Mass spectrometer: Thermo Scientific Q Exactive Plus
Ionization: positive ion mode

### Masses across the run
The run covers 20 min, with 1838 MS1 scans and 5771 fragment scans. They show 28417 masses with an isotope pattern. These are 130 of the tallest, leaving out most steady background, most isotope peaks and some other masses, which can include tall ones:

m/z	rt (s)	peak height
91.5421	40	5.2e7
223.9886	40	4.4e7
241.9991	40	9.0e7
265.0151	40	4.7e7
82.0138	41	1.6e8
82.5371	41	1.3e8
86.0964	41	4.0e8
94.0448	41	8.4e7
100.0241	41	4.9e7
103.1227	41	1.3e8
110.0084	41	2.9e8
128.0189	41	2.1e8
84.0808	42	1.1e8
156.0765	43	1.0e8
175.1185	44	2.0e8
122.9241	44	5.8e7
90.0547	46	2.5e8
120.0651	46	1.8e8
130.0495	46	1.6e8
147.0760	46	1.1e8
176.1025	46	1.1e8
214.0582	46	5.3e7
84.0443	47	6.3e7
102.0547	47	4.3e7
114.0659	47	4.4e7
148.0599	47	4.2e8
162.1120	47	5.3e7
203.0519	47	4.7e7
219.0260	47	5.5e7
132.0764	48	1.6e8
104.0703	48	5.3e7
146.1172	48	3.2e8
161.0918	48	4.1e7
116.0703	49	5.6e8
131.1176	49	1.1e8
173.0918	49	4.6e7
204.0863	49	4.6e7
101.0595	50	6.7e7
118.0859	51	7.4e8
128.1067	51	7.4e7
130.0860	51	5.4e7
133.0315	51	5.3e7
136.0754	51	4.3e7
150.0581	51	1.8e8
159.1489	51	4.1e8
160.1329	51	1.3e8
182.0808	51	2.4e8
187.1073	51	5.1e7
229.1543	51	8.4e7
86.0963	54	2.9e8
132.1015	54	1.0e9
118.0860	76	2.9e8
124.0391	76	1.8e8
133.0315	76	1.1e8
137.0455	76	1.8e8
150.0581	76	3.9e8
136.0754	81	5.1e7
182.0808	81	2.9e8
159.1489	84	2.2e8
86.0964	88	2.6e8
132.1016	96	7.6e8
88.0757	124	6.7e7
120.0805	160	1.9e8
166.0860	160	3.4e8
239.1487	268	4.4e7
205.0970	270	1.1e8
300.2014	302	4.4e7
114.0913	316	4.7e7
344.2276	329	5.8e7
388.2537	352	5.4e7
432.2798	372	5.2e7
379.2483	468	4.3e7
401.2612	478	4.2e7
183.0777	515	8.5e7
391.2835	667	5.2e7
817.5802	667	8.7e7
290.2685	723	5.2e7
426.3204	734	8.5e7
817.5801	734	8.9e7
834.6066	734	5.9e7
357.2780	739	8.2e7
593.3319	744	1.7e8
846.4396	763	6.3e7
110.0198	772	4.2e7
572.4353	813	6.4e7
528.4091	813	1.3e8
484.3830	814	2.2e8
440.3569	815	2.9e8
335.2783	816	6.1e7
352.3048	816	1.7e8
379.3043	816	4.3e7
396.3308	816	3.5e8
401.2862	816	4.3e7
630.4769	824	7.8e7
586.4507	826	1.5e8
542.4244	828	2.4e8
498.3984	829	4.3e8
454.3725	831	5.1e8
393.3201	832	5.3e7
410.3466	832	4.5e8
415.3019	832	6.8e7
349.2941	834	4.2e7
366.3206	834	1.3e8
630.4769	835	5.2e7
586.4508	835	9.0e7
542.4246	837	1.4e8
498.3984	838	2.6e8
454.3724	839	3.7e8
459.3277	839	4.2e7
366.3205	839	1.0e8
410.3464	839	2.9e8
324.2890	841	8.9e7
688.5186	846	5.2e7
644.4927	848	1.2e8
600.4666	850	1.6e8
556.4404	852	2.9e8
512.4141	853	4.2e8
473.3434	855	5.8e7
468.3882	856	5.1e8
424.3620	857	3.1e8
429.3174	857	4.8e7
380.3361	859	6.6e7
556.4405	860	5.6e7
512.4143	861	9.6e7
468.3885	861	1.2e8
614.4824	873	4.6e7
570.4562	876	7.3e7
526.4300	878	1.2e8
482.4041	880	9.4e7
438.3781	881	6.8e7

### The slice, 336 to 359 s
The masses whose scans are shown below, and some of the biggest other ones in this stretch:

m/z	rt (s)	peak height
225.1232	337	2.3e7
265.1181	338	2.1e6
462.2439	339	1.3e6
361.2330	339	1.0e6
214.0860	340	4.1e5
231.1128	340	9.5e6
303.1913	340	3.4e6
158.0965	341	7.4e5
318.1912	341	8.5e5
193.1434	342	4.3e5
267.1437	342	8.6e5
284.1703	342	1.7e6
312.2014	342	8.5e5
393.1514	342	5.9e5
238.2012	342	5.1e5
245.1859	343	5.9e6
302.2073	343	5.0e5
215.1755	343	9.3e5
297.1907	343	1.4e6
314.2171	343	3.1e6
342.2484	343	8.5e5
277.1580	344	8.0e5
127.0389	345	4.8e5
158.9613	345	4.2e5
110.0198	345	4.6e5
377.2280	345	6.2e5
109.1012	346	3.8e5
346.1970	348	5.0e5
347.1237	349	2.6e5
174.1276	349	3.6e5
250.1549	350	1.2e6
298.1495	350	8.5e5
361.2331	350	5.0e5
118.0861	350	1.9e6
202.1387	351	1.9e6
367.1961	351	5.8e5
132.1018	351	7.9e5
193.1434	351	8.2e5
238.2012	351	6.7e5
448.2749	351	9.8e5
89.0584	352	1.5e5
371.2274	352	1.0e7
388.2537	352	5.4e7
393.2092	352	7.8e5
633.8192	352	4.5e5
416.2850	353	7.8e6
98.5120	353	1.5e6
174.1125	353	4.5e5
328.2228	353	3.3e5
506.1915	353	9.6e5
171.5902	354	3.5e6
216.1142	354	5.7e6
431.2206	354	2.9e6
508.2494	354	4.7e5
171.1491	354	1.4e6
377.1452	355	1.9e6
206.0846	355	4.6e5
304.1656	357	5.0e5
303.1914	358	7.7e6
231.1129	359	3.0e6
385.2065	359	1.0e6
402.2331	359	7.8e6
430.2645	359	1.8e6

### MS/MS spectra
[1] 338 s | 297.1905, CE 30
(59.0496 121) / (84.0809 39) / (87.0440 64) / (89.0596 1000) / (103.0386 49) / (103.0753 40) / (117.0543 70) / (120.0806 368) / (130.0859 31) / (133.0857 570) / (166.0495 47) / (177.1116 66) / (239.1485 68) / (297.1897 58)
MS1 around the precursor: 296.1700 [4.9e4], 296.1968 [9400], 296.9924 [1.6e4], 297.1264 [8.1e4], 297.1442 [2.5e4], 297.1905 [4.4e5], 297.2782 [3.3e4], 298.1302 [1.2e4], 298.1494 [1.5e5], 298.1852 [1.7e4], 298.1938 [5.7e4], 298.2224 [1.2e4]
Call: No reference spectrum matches. Formula: undetermined. Small ions: 133.0857 C6H13O3+, 120.0806 C8H10N+, 89.0596 C4H9O2+, 87.0440 C4H7O2+, 59.0496 C3H7O+. Often a marker: 133.0857 (polyethylene glycol unit), 120.0806 (phenylalanine immonium), 89.0596 (polyethylene glycol unit); isomers are possible.

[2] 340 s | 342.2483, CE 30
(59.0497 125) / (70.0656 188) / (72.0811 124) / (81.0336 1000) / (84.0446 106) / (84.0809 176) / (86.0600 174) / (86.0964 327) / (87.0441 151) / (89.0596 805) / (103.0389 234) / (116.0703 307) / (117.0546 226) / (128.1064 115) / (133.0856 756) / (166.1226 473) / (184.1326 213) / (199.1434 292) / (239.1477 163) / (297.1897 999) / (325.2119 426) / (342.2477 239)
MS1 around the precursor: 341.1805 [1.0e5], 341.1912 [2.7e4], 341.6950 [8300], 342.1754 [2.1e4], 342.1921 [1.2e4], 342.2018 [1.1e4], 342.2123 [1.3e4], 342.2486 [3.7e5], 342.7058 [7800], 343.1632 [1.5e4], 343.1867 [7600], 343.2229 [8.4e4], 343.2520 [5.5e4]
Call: Best ion formula, uncertain: C15H36NO7+. The call may need more than this one scan. Confidence 0.73.
Peaks:
- 342.2477 C15H36NO7+ (precursor)
- 297.1897 C13H29O7+ (C2H7N lost)
- 239.1477 C10H23O6+
- 184.1326 C10H18NO2+
- 166.1226 C10H16NO+
- 133.0856 C6H13O3+
- 117.0546 C5H9O3+
- 103.0389 C4H7O3+
- 89.0596 C4H9O2+
- 87.0441 C4H7O2+
- 81.0336 C5H5O+
- 59.0497 C3H7O+

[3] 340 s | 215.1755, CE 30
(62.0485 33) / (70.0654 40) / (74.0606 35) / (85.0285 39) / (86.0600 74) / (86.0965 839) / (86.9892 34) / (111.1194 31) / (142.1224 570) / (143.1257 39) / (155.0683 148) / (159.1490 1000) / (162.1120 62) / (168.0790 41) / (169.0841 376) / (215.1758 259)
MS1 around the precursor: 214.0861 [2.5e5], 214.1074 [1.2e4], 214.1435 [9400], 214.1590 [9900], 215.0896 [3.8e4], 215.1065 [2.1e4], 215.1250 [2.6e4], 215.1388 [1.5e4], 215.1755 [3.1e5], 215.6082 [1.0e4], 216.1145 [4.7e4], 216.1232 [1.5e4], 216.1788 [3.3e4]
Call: Likely N-[5-(propanoylamino)pentyl]propanamide, CCC(=O)NCCCCCNC(=O)CC (C11H22N2O2, [M+H]+). Confidence 0.72. Class: Carboxylic acids and derivatives.
Peaks:
- 215.1758 C11H23N2O2+ (precursor)
- 159.1490 C8H19N2O+ (C3H4O lost)
- 142.1224 C8H16NO+ (C3H7NO lost)
- 86.0965 C5H12N+
- 86.0600 C4H8NO+
- 70.0654 C4H8N+
Chance of each structure for C11H22N2O2 [M+H]+:
- N-[5-(propanoylamino)pentyl]propanamide, CCC(=O)NCCCCCNC(=O)CC, p=0.72
- something else, p=0.28

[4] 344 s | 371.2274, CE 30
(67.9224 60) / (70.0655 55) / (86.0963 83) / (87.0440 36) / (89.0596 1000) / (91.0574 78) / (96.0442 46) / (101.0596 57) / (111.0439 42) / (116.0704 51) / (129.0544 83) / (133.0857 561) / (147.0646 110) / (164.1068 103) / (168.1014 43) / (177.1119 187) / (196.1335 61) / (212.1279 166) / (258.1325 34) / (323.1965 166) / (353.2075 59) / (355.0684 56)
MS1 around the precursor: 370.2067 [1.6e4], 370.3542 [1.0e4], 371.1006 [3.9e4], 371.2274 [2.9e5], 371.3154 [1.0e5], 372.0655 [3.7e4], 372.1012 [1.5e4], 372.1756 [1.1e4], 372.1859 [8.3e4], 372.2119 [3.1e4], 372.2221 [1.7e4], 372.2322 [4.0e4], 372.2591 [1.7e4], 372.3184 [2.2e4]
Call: [M+H]+ of C16H34O9; best candidate, uncertain: Octaethylene glycol, OCCOCCOCCOCCOCCOCCOCCOCCO. A better scan would help confirm this. Confidence 0.67.
Peaks:
- 177.1119 C8H17O4+
- 147.0646 C6H11O4+
- 133.0857 C6H13O3+
- 129.0544 C6H9O3+
- 111.0439 C6H7O2+
- 101.0596 C5H9O2+
- 89.0596 C4H9O2+
Chance of each structure for C16H34O9 [M+H]+:
- Octaethylene glycol, OCCOCCOCCOCCOCCOCCOCCOCCO, p=0.67
- something else, p=0.33

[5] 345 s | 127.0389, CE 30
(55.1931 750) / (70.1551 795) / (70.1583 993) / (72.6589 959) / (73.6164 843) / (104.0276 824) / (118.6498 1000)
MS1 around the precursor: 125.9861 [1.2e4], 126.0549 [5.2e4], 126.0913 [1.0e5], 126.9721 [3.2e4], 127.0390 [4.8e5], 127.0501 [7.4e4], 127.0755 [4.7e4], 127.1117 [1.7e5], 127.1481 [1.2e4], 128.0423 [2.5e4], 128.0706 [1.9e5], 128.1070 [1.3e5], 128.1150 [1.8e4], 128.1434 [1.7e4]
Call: The ion is C6H7O3+. May be an in-source fragment. Much of the strong signal is not assigned to this ion.

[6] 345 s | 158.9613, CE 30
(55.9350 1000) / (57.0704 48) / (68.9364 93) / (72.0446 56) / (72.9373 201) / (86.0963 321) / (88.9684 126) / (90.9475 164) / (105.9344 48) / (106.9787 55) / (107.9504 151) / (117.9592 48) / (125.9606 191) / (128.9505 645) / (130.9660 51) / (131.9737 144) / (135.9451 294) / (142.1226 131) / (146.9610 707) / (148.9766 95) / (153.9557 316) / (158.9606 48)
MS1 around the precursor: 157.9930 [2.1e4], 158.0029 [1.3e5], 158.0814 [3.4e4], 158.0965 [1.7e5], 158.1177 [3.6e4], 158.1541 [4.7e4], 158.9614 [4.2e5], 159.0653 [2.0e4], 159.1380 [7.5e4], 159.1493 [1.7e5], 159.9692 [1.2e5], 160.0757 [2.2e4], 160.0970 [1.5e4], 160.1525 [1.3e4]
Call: Likely salt cluster ion. Confidence 0.80.

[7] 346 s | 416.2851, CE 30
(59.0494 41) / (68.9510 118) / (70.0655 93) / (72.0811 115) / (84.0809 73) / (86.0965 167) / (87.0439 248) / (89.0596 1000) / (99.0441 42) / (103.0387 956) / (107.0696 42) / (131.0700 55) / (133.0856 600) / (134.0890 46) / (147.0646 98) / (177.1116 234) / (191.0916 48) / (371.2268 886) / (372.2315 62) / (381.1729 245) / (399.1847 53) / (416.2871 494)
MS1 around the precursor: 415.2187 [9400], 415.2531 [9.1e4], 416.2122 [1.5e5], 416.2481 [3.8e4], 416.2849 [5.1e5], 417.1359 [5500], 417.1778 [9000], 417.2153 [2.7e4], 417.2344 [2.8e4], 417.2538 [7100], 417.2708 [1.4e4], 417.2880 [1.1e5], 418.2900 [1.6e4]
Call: Ion C18H42NO9+, likely [M+NH4]+ of C18H38O9; structure open. Confidence 0.71.
Peaks:
- 416.2871 C18H42NO9+ (precursor)
- 371.2268 C16H35O9+ (C2H7N lost)
- 191.0916 C8H15O5+
- 177.1116 C8H17O4+
- 147.0646 C6H11O4+
- 133.0856 C6H13O3+
- 131.0700 C6H11O3+
- 107.0696 C4H11O3+
- 103.0387 C4H7O3+
- 99.0441 C5H7O2+
- 89.0596 C4H9O2+
- 87.0439 C4H7O2+
- 59.0494 C3H7O+

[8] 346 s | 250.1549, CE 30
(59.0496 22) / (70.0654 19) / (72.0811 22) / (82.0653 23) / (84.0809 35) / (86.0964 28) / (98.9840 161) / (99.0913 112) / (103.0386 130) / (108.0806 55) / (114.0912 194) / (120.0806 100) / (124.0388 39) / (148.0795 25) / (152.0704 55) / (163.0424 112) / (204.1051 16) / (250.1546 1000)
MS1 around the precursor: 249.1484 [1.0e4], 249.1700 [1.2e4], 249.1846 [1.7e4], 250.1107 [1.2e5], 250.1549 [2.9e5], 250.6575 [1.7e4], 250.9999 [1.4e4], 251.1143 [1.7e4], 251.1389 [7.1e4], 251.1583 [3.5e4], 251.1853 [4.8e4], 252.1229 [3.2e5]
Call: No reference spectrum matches. Formula: undetermined. Small ions: 152.0704 C8H10NO2+, 124.0388 C6H6NO2+, 120.0806 C8H10N+, 114.0912 C6H12NO+, 108.0806 C7H10N+, 99.0913 C5H11N2+, 86.0964 C5H12N+, 84.0809 C5H10N+, 82.0653 C5H8N+, 72.0811 C4H10N+, 70.0654 C4H8N+, 59.0496 C3H7O+. Often a marker: 120.0806 (phenylalanine immonium), 84.0809 (lysine or pipecolate immonium); isomers are possible.

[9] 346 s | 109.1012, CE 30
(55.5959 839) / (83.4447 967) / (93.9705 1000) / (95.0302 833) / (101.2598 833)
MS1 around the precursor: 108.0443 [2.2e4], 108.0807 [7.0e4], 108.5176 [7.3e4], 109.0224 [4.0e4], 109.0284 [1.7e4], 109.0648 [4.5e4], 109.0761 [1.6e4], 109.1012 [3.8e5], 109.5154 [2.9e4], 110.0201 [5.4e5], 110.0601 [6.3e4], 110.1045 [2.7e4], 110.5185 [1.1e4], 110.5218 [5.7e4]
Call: The ion is C8H13+. May be an in-source fragment. Much of the strong signal is not assigned to this ion.

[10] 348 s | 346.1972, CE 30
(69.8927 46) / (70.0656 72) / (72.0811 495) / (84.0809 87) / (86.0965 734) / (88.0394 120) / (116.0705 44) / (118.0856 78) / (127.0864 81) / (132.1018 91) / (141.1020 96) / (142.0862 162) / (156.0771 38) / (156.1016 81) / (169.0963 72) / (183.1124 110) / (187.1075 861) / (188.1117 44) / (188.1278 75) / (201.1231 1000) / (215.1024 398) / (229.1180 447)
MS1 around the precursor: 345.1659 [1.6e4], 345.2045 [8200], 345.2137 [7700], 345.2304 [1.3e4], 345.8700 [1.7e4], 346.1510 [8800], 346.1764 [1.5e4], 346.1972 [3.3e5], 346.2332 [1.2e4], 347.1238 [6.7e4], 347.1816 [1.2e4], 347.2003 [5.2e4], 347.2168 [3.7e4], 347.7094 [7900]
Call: Ion C15H28N3O6+, likely [M+H]+ of C15H27N3O6; structure open. Confidence 0.97.
Peaks:
- 229.1180 C10H17N2O4+
- 215.1024 C9H15N2O4+
- 201.1231 C9H17N2O3+
- 188.1278 C9H18NO3+
- 187.1075 C8H15N2O3+
- 183.1124 C9H15N2O2+
- 169.0963 C8H13N2O2+
- 156.1016 C8H14NO2+
- 142.0862 C7H12NO2+
- 141.1020 C7H13N2O+
- 132.1018 C6H14NO2+
- 127.0864 C6H11N2O+
- 118.0856 C5H12NO2+
- 116.0705 C5H10NO2+
- 88.0394 C3H6NO2+
- 86.0965 C5H12N+
- 84.0809 C5H10N+
- 72.0811 C4H10N+
- 70.0656 C4H8N+
Chance of each structure for C15H27N3O6 [M+H]+:
- Val-Asp-Ile, CCC(C)C(NC(=O)C(CC(=O)O)NC(=O)C(N)C(C)C)C(=O)O, p=0.09
- Val-Asp-Leu, CC(C)CC(NC(=O)C(CC(=O)O)NC(=O)C(N)C(C)C)C(=O)O, p=0.07
- something else, p=0.84

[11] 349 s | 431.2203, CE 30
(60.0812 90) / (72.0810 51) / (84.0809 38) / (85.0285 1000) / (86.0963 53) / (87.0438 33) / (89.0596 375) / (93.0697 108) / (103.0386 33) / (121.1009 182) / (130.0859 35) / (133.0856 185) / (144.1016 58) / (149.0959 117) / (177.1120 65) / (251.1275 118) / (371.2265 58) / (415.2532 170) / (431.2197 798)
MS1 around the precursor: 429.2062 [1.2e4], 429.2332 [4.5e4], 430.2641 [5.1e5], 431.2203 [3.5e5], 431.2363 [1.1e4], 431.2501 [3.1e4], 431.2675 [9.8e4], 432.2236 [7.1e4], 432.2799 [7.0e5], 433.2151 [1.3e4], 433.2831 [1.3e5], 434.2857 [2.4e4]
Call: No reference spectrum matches. Formula candidates: C20H35N2O6S+, score 0.73. The first would be C20H34N2O6S as [M+H]+. Under C20H35N2O6S+: peaks explained: 251.1275 C14H19O4+, 177.1120 C8H17O4+, 149.0959 C10H13O+, 144.1016 C7H14NO2+, 133.0856 C6H13O3+, 121.1009 C9H13+, 93.0697 C7H9+, 89.0596 C4H9O2+, 86.0963 C5H12N+, 85.0285 C4H5O2+, 72.0810 C4H10N+, 60.0812 C3H10N+.

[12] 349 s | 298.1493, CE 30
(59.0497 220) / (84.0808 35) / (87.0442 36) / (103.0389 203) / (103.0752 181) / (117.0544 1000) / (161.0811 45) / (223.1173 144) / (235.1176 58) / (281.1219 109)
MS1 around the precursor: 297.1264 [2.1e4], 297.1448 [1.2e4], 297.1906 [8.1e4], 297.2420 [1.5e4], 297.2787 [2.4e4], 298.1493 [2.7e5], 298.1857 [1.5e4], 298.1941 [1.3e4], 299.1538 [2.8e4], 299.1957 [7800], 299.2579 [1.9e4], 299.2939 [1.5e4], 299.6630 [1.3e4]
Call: The ion is C11H24NO8+. Confidence 1.00.
Peaks:
- 281.1219 C11H21O8+ (NH3 lost)
- 235.1176 C10H19O6+ (CH5NO2 lost)
- 223.1173 C9H19O6+ (C2H5NO2 lost)
- 161.0811 C7H13O4+
- 117.0544 C5H9O3+
- 103.0752 C5H11O2+
- 103.0389 C4H7O3+
- 59.0497 C3H7O+

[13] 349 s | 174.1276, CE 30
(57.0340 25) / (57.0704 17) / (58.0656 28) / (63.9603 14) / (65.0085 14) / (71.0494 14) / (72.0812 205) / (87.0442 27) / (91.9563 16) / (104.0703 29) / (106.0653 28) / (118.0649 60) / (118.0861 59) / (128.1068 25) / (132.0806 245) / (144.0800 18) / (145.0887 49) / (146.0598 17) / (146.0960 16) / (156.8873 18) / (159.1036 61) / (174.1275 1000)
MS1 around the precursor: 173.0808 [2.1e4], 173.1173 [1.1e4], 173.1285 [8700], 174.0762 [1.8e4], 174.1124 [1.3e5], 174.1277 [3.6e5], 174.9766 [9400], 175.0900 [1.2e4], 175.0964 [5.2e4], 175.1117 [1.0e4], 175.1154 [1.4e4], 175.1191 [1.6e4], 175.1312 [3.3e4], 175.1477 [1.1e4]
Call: Ion C12H16N+, likely [M+H]+ of C12H15N; structure open. Confidence 0.77.
Peaks:
- 174.1275 C12H16N+ (precursor)
- 159.1036 C11H13N+•
- 146.0960 C10H12N+ (C2H4 lost)
- 145.0887 C10H11N+•
- 144.0800 C10H10N+ (C2H6 lost)
- 132.0806 C9H10N+ (C3H6 lost)
- 118.0649 C8H8N+ (C4H8 lost)
- 106.0653 C7H8N+ (C5H8 lost)
- 72.0812 C4H10N+
- 58.0656 C3H8N+
- 57.0704 C4H9+
Chance of each structure for C12H15N [M+H]+:
- 2,2,4-Trimethyl-1,2-dihydroquinoline, CC1=CC(C)(C)Nc2ccccc21, p=0.30
- something else, p=0.70

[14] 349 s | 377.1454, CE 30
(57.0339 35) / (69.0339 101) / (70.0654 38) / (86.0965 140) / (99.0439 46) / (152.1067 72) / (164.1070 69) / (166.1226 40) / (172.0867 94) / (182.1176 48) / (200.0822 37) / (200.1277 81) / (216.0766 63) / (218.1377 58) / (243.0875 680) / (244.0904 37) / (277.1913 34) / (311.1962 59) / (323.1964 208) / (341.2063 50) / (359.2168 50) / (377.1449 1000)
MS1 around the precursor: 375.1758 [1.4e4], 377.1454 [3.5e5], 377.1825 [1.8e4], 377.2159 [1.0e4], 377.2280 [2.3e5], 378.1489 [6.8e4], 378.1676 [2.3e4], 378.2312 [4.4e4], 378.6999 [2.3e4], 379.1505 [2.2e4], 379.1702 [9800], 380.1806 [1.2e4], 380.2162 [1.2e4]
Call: Likely Riboflavin, Cc1cc2nc3c(=O)[nH]c(=O)nc-3n(CC(O)C(O)C(O)CO)c2cc1C (C17H20N4O6, [M+H]+). Confidence 0.80.
Peaks:
- 377.1449 C17H21N4O6+ (precursor)
- 243.0875 C12H11N4O2+
- 216.0766 C11H10N3O2+
- 200.0822 C11H10N3O+
- 182.1176 C10H16NO2+
- 172.0867 C10H10N3+
- 166.1226 C10H16NO+
- 164.1070 C10H14NO+
- 152.1067 C9H14NO+
- 99.0439 C5H7O2+
- 86.0965 C5H12N+
- 70.0654 C4H8N+
- 69.0339 C4H5O+
- 57.0339 C3H5O+
Chance of each structure for C17H20N4O6 [M+H]+:
- Riboflavin, Cc1cc2nc3c(=O)[nH]c(=O)nc-3n(CC(O)C(O)C(O)CO)c2cc1C, p=0.80
- Cc1cccc2c1nc1c(=O)n(C)c(=O)nc-1n2CC(O)C(O)C(O)CO, p=0.05
- Cc1cc2nc3[nH]c(=O)n(CC(O)C(O)C(O)CO)c(=O)c3nc2cc1C, p=0.05
- Cc1cc2nc(-c3nnco3)c(=O)n(CC(O)C(O)C(O)CO)c2cc1C, p=0.05
- something else, p=0.05

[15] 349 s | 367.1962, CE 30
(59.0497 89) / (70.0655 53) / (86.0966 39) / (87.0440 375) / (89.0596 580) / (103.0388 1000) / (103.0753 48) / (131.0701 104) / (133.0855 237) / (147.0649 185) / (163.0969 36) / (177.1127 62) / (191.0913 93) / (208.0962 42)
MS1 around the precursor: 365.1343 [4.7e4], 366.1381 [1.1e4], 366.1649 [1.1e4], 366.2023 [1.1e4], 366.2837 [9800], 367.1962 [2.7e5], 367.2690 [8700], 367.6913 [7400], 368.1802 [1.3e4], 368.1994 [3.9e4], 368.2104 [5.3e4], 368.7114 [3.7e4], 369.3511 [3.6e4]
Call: Ion C16H31O9+, likely [M+H]+ of C16H30O9; structure open. Confidence 0.92.
Peaks:
- 191.0913 C8H15O5+
- 177.1127 C8H17O4+
- 147.0649 C6H11O4+
- 133.0855 C6H13O3+
- 131.0701 C6H11O3+
- 103.0753 C5H11O2+
- 103.0388 C4H7O3+
- 89.0596 C4H9O2+
- 87.0440 C4H7O2+
- 59.0497 C3H7O+
Chance of each structure for C16H30O9 [M+H]+:
- O=C1COCCOCCOCCOCCOCCOCCOCCO1 (in silico), p=0.17
- something else, p=0.83

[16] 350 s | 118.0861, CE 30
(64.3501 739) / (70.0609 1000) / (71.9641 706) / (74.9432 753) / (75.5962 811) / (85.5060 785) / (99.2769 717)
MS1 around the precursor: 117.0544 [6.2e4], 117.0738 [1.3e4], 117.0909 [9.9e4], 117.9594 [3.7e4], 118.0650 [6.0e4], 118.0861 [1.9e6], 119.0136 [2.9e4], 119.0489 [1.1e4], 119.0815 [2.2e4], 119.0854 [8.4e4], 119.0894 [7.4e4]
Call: Best ion formula, uncertain: C5H12NO2+. Much of the strong signal is not assigned to this ion.

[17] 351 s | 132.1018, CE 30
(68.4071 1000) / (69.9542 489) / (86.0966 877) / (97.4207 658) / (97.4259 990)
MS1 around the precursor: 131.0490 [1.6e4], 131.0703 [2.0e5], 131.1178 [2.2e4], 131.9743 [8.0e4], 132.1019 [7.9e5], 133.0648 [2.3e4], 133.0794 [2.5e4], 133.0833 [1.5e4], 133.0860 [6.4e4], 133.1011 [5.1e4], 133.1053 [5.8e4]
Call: The ion is C6H14NO2+. A better scan would help confirm this. Much of the strong signal is not assigned to this ion.

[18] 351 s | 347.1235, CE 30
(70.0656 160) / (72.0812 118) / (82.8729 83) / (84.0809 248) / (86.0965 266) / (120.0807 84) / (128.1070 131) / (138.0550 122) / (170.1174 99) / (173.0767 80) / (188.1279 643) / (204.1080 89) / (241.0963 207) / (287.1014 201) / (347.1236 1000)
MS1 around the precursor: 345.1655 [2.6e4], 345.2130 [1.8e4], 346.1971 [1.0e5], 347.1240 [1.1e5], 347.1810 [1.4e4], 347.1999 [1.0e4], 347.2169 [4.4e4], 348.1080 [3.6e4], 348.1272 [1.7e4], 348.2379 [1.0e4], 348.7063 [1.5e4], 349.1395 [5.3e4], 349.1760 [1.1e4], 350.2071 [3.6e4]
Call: Best ion formula, uncertain: C17H19N2O6+. A better scan would help confirm this. Confidence 0.89.
Peaks:
- 347.1236 C17H19N2O6+ (precursor)
- 287.1014 C15H15N2O4+ (C2H4O2 lost)
- 241.0963 C14H13N2O2+
- 138.0550 C7H8NO2+
- 128.1070 C7H14NO+
- 120.0807 C8H10N+
- 86.0965 C5H12N+
- 84.0809 C5H10N+
- 72.0812 C4H10N+
- 70.0656 C4H8N+

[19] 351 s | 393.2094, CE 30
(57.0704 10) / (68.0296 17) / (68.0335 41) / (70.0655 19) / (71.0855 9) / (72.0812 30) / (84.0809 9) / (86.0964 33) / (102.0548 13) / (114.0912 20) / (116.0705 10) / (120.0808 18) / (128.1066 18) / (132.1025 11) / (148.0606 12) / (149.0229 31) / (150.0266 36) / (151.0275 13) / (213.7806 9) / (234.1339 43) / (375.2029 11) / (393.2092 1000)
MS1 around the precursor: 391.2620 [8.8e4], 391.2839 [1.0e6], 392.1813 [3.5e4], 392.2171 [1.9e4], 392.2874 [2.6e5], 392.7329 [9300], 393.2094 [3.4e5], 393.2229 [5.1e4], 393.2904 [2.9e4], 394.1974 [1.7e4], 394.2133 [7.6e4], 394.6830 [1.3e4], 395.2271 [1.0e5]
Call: Comes out with scan 4, and the two masses fit one molecule, C16H34O9, as [M+H]+ there and [M+Na]+ here. Without that clue: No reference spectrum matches. Formula: undetermined. Small ions: 128.1066 C7H14NO+, 120.0808 C8H10N+, 116.0705 C5H10NO2+, 114.0912 C6H12NO+, 102.0548 C4H8NO2+, 86.0964 C5H12N+, 84.0809 C5H10N+, 72.0812 C4H10N+, 71.0855 C5H11+, 70.0655 C4H8N+, 57.0704 C4H9+. Often a marker: 120.0808 (phenylalanine immonium), 86.0964 (leucine or isoleucine immonium), 84.0809 (lysine or pipecolate immonium); isomers are possible.

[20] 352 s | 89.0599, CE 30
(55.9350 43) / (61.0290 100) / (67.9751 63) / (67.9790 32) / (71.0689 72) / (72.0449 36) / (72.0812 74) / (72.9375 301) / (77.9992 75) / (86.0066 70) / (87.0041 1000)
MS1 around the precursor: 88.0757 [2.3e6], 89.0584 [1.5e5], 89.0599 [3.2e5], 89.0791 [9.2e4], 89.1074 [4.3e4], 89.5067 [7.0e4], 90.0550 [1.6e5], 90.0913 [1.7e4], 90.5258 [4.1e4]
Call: The ion is C4H9O2+. A better scan would help confirm this. Much of the strong signal is not assigned to this ion. The spectrum may be mixed.

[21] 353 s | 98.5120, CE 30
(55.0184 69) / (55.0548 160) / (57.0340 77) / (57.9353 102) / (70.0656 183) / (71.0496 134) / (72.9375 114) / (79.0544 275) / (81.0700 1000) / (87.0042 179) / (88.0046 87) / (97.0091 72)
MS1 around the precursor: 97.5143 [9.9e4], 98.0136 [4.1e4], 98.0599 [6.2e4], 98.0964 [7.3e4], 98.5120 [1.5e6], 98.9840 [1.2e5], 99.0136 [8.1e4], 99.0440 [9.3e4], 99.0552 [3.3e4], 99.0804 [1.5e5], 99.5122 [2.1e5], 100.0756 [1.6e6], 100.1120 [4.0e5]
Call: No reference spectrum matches. Formula: undetermined.

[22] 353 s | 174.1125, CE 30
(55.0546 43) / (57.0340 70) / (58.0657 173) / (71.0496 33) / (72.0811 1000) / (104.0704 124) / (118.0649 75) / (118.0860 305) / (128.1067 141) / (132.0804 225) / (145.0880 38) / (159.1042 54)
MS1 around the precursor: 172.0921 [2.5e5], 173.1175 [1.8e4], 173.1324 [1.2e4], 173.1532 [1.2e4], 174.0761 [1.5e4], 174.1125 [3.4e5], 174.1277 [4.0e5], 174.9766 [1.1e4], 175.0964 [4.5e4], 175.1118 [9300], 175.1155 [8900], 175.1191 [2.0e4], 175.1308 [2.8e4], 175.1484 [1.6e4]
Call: Ion C8H16NO3+, likely [M+H]+ of C8H15NO3; structure open. Confidence 0.94.
Peaks:
- 128.1067 C7H14NO+ (CH2O2 lost)
- 118.0860 C5H12NO2+ (C3H4O lost)
- 104.0704 C4H10NO2+ (C4H6O lost)
- 72.0811 C4H10N+
- 58.0657 C3H8N+
- 57.0340 C3H5O+
- 55.0546 C4H7+

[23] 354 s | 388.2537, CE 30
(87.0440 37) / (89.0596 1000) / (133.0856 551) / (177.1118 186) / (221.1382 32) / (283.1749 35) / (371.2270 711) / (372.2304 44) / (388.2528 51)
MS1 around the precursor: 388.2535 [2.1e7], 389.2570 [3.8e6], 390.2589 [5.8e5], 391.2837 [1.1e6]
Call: Comes out with scan 4, and together they fit one molecule, C16H34O9, as [M+H]+ there and [M+NH4]+ here. Octaethylene glycol, OCCOCCOCCOCCOCCOCCOCCOCCO; C16H34O9, [M+NH4]+. No standard was run. Confidence 0.92.
Peaks:
- 388.2528 C16H38NO9+ (precursor)
- 371.2270 C16H35O9+ (NH3 lost)
- 177.1118 C8H17O4+
- 133.0856 C6H13O3+
- 89.0596 C4H9O2+
Chance of each structure for C16H34O9 [M+NH4]+:
- Octaethylene glycol, OCCOCCOCCOCCOCCOCCOCCOCCO, p=0.92
- something else, p=0.08

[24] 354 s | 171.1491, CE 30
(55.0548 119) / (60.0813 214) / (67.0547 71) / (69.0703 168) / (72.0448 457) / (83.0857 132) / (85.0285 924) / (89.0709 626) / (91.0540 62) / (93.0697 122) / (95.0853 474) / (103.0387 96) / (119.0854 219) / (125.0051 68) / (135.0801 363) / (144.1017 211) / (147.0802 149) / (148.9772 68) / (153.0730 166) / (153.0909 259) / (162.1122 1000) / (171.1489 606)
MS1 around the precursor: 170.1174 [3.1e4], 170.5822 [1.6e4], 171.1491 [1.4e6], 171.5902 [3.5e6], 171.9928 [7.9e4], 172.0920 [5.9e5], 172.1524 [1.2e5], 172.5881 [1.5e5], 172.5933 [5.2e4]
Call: The ion is C9H19N2O+. A better scan would help confirm this. Much of the strong signal is not assigned to this ion. The spectrum may be mixed.

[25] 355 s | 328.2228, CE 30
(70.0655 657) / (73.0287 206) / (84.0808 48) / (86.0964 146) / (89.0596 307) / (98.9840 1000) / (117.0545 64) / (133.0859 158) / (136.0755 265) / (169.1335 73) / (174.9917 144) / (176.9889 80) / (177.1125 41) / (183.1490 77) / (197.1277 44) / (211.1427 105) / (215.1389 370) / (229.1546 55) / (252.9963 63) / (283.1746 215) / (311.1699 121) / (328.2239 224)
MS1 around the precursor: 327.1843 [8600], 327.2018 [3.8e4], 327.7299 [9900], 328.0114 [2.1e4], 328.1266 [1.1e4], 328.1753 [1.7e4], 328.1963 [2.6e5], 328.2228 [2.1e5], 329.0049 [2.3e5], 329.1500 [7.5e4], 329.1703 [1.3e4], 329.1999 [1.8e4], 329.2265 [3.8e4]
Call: The ion is C16H30N3O4+. Confidence 1.00. The spectrum may be mixed.
Peaks:
- 328.2239 C16H30N3O4+ (precursor)
- 229.1546 C11H21N2O3+ (C5H9NO lost)
- 215.1389 C10H19N2O3+
- 197.1277 C10H17N2O2+
- 183.1490 C10H19N2O+
- 169.1335 C9H17N2O+
- 136.0755 C8H10NO+
- 117.0545 C5H9O3+
- 86.0964 C5H12N+
- 84.0808 C5H10N+
- 73.0287 C3H5O2+
- 70.0655 C4H8N+

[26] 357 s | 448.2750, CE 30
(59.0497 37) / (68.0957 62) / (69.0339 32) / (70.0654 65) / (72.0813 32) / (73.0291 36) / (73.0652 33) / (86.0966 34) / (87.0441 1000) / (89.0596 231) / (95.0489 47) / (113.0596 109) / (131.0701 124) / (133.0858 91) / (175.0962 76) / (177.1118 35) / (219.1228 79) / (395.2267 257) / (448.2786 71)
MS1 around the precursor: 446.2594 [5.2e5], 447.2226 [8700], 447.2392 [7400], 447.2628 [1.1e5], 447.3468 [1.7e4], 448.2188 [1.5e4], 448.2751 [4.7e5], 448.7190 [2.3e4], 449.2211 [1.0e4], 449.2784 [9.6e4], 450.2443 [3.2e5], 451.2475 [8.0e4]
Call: Best ion formula, uncertain: C18H42NO11+. Confidence 0.66.
Peaks:
- 448.2786 C18H42NO11+ (precursor)
- 395.2267 C18H35O9+ (2 H2O + NH3 lost)
- 219.1228 C10H19O5+
- 175.0962 C8H15O4+
- 133.0858 C6H13O3+
- 131.0701 C6H11O3+
- 113.0596 C6H9O2+
- 95.0489 C6H7O+
- 89.0596 C4H9O2+
- 87.0441 C4H7O2+

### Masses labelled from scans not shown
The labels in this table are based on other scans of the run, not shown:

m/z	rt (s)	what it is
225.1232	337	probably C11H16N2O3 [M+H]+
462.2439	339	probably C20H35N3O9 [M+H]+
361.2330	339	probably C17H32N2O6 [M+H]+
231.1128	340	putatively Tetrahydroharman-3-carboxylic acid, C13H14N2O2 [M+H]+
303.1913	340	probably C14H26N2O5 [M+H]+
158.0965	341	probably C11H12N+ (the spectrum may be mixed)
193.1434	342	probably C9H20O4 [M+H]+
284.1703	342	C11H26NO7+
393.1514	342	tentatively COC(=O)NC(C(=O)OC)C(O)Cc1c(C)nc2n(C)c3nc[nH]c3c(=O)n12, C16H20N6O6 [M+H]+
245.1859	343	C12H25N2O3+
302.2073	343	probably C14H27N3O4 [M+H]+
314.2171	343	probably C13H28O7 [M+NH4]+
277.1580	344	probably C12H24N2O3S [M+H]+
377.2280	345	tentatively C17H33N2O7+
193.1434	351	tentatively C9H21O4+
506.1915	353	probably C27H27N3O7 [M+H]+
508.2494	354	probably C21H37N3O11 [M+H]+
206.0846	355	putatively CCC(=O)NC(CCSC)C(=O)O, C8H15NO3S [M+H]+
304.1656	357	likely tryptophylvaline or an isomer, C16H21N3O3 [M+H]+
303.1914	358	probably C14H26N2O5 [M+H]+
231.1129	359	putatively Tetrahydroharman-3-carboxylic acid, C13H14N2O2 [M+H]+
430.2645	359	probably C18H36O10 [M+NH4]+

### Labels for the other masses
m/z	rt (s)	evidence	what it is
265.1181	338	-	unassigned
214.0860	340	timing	probably [M+H-NH3]+ of the molecule that gives 231.1128 (putatively Tetrahydroharman-3-carboxylic acid)
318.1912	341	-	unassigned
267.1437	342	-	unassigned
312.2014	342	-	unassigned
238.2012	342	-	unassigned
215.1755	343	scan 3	likely N-[5-(propanoylamino)pentyl]propanamide, C11H22N2O2 [M+H]+, usually a lab contaminant
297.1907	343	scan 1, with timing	probably [M+H]+ of the molecule that gives 314.2171 (C13H28O7)
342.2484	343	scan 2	tentatively C15H36NO7+
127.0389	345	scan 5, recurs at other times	probably C6H7O3+ (the spectrum may be mixed) (perhaps background, or a peak's tail)
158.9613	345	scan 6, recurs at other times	probably a salt cluster ion (perhaps background, or a peak's tail)
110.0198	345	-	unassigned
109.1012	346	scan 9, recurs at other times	probably C8H13+ (the spectrum may be mixed) (perhaps background, or a peak's tail)
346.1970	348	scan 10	probably C15H27N3O6 [M+H]+
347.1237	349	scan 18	tentatively C17H19N2O6+
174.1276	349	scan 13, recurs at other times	probably C12H15N [M+H]+ (perhaps background, or a peak's tail)
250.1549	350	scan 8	unassigned
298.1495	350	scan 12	C11H24NO8+
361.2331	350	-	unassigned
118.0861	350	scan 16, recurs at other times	tentatively C5H12NO2+ (the spectrum may be mixed) (perhaps background, or a peak's tail)
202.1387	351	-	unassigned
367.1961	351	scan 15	probably C16H30O9 [M+H]+
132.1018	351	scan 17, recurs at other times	probably C6H14NO2+ (the spectrum may be mixed) (perhaps background, or a peak's tail)
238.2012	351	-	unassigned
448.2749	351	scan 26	tentatively C18H42NO11+
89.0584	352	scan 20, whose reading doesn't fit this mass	unassigned
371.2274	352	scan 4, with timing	probably [M+H]+ of the molecule that gives 388.2537 (Octaethylene glycol), usually a lab contaminant
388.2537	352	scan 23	Octaethylene glycol, C16H34O9 [M+NH4]+, usually a lab contaminant
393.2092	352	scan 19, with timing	probably [M+Na]+ of the molecule that gives 388.2537 (Octaethylene glycol), usually a lab contaminant
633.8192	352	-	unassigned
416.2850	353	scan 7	probably C18H38O9 [M+NH4]+, in a PEG-type series, so probably a contaminant
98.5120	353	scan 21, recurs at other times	unassigned (perhaps background, or a peak's tail)
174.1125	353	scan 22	probably C8H15NO3 [M+H]+
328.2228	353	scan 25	C16H30N3O4+ (the spectrum may be mixed)
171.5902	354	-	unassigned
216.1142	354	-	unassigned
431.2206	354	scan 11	unassigned
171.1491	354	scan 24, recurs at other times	probably C9H19N2O+ (the spectrum may be mixed) (perhaps background, or a peak's tail)
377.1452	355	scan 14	likely Riboflavin, C17H20N4O6 [M+H]+
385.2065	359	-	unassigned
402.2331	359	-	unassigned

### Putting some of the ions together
- At 340 s, 2 masses probably come from one molecule, putatively Tetrahydroharman-3-carboxylic acid (C13H14N2O2): 231.1128 [M+H]+ and 214.0860 [M+H-NH3]+.
- At 343 s, 2 masses probably come from one molecule, C13H28O7: 314.2171 [M+NH4]+ and 297.1907 [M+H]+.
- At 352 s, 3 masses probably come from one molecule, Octaethylene glycol (C16H34O9), usually a lab contaminant: 388.2537 [M+NH4]+, 371.2274 [M+H]+ and 393.2092 [M+Na]+.